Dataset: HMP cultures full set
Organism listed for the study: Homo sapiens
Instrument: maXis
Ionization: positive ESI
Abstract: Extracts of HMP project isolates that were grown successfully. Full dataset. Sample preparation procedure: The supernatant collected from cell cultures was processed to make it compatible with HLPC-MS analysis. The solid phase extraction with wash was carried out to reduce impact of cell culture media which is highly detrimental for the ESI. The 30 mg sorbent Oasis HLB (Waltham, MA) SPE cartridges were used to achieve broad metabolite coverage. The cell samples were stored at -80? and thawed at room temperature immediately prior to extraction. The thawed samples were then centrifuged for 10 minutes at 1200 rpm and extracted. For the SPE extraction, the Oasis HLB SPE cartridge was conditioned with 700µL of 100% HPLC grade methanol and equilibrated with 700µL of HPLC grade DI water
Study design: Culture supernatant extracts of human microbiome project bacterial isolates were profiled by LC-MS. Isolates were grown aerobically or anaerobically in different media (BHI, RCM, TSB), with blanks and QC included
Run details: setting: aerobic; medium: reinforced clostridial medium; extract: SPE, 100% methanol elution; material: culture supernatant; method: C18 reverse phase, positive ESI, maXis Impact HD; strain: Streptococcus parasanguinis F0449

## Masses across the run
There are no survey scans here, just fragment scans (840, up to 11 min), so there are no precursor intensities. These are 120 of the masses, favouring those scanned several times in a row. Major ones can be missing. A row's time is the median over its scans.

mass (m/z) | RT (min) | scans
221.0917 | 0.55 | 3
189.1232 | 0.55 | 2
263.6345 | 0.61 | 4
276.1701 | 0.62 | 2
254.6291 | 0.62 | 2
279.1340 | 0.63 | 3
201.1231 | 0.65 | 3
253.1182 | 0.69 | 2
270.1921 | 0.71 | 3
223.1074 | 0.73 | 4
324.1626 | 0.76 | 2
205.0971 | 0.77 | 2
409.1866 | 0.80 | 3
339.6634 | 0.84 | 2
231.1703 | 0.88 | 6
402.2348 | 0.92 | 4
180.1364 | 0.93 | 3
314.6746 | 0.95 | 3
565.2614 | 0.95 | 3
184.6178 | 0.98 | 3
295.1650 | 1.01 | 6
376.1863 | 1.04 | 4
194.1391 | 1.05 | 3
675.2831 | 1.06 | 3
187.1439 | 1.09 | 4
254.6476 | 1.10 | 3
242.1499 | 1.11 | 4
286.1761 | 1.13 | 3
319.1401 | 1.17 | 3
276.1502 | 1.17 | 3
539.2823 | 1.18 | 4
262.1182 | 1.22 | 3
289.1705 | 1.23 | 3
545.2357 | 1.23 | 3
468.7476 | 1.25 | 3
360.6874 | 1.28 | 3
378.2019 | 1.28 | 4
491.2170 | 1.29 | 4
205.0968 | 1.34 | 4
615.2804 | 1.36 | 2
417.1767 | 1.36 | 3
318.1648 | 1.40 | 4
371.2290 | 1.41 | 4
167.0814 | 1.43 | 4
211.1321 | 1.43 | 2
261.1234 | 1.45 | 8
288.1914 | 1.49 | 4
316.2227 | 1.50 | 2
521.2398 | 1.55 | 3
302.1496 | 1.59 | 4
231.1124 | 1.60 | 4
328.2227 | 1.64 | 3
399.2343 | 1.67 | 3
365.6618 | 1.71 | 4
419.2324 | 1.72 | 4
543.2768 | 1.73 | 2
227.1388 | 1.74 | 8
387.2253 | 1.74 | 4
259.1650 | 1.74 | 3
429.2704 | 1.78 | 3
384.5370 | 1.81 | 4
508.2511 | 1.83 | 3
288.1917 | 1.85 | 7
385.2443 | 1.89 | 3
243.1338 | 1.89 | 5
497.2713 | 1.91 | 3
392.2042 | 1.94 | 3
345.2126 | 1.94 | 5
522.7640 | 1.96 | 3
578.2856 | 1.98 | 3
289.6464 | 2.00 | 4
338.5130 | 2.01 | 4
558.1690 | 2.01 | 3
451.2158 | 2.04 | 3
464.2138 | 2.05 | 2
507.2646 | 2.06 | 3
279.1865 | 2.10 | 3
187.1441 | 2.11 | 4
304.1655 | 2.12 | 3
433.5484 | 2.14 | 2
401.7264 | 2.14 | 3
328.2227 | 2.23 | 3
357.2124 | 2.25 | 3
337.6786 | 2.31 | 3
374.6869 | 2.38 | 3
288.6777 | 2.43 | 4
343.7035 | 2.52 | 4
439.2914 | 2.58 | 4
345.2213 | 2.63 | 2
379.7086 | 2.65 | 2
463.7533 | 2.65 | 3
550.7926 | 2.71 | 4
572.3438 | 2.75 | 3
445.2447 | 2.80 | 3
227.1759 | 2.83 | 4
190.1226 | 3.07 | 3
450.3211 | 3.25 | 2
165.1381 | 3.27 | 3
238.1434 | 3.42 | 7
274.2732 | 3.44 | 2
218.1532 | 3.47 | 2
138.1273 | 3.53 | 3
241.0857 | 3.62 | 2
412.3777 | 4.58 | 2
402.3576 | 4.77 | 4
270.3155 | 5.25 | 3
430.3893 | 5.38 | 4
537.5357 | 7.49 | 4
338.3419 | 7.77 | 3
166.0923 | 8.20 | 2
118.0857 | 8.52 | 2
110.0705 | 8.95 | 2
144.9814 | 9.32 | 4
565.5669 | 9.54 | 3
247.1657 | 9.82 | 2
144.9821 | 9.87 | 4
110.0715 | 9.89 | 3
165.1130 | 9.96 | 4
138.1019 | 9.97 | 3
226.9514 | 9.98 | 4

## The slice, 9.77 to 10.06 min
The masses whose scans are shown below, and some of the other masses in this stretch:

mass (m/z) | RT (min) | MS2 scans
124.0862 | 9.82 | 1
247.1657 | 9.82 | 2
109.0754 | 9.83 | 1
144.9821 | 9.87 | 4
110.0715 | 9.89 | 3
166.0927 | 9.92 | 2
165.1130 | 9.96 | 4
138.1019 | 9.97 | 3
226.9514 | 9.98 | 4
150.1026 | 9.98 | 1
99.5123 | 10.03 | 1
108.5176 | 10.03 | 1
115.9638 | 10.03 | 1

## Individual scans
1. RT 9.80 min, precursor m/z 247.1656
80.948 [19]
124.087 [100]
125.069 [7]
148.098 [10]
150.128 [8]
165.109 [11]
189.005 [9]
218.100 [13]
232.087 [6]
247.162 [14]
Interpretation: Best ion formula, uncertain: C12H19N6+. A better scan would help confirm this.

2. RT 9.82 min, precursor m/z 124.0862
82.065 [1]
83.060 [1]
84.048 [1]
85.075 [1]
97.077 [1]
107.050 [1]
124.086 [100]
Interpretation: Composition C6H10N3+; not identified further.

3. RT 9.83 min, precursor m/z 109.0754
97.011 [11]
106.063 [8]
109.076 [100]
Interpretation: Likely formula C6H8N2 ([M+H]+, ion C6H9N2+).

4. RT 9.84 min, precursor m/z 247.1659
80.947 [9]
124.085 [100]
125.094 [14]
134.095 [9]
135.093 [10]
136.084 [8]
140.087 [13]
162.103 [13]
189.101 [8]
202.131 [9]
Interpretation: Best ion formula, uncertain: C12H19N6+. A better scan would help confirm this.

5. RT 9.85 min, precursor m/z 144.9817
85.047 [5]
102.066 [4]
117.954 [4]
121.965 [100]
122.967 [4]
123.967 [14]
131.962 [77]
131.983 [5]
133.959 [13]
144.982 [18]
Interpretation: Likely inorganic or metal-containing ion.

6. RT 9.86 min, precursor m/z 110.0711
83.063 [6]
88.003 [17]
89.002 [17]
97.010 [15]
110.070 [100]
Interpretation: Composition C5H8N3+; not identified further. A better scan would help confirm this.

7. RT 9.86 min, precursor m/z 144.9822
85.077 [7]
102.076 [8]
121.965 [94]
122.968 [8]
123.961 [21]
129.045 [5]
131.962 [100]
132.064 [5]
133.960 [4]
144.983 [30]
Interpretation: Likely inorganic or metal-containing ion.

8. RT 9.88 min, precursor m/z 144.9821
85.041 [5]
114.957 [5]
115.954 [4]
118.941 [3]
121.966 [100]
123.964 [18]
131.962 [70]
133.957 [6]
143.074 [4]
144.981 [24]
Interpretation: Likely inorganic or metal-containing ion.

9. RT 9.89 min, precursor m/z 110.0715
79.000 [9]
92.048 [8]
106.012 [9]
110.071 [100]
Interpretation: Likely formula C5H7N3 ([M+H]+, ion C5H8N3+).

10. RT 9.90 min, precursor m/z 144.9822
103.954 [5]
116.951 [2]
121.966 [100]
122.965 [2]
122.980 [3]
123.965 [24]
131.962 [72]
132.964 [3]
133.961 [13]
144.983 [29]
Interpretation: Likely inorganic or metal-containing ion.

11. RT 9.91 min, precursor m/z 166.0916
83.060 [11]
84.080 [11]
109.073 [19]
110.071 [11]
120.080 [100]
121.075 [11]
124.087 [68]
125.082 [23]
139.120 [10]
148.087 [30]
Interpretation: Formula: undetermined. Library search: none.

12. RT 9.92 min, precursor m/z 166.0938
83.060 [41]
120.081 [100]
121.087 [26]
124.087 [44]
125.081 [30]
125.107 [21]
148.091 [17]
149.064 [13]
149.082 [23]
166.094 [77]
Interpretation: By mass alone: 125.081 C5H9N4+, 83.060 C4H7N2+. Formula: undetermined. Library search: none.

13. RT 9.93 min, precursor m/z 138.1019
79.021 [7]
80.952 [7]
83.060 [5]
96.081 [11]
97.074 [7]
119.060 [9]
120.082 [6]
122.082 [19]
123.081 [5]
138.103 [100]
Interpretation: Best ion formula, uncertain: C7H12N3+.

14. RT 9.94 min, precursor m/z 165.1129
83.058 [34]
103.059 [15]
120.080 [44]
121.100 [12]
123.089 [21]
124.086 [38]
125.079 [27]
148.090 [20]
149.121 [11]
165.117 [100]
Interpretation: Possibly a dimer of the ion at 83.058. By mass alone: 121.100 C9H13+. Formula: undetermined. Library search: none.

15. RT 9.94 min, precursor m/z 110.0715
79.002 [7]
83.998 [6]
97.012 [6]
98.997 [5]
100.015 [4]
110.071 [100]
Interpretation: Best ion formula, uncertain: C5H8N3+.

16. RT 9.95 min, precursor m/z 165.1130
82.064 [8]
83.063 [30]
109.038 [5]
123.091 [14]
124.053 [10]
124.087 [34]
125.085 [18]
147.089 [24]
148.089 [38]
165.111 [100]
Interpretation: Possibly a dimer of the ion at 83.063. By mass alone: 123.091 C7H11N2+. Formula: undetermined. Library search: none.

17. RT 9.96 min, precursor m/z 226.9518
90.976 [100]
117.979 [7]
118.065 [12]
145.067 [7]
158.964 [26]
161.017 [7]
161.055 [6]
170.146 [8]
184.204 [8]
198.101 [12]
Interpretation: Likely salt cluster ion. A better scan would help confirm this.

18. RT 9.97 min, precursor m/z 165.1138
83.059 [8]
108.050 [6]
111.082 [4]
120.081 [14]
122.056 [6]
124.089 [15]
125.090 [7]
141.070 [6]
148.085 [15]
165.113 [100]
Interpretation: Best ion formula, uncertain: C8H13N4+.

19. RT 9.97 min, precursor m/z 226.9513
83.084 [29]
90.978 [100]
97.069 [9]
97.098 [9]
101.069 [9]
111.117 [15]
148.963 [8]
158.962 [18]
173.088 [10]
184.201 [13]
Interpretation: Likely salt cluster ion. A better scan would help confirm this.

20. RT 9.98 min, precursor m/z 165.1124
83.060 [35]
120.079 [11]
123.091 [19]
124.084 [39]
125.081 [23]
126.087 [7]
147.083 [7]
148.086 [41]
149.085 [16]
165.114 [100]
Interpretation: Precursor loses NH3 to 148.086. Best ion formula, uncertain: C8H13N4+. A better scan would help confirm this.

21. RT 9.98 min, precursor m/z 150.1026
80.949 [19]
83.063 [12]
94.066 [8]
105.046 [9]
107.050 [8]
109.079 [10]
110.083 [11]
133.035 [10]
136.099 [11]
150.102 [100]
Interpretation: Composition C8H12N3+; not identified further. A better scan would help confirm this.

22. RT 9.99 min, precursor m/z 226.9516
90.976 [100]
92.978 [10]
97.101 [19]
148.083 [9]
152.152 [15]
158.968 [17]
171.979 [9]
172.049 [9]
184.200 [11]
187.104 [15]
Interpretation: Likely salt cluster ion. A better scan would help confirm this.

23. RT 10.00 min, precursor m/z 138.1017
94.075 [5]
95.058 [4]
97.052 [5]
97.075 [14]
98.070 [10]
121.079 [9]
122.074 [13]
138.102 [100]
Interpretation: Peaks explained: 98.070 C4H8N3+, 97.075 C5H9N2+. Best ion formula, uncertain: C7H12N3+.

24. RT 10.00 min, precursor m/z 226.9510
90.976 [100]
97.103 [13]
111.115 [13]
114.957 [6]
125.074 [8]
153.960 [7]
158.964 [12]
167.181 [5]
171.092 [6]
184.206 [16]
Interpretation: Likely salt cluster ion. A better scan would help confirm this.

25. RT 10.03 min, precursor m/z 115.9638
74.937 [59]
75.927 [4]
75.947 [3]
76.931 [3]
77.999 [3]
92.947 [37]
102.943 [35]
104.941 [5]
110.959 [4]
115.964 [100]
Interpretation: Likely inorganic or metal-containing ion.

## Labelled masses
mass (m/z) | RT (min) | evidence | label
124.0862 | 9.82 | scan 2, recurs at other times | probably C6H10N3+ (perhaps background, or a peak's tail)
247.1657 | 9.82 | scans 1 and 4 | tentatively C12H19N6+
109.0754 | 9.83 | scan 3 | probably C6H8N2 [M+H]+
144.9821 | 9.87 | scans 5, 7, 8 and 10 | probably an inorganic or metal-containing ion
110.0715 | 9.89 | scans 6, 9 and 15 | probably C5H7N3 [M+H]+
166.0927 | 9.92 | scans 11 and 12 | not assigned
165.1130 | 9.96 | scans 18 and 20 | tentatively C8H13N4+
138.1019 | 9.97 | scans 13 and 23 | tentatively C7H12N3+
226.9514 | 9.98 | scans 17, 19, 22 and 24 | probably a salt cluster ion
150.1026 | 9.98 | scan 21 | probably C8H12N3+
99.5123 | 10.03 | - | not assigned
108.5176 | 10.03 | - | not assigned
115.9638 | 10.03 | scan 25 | probably an inorganic or metal-containing ion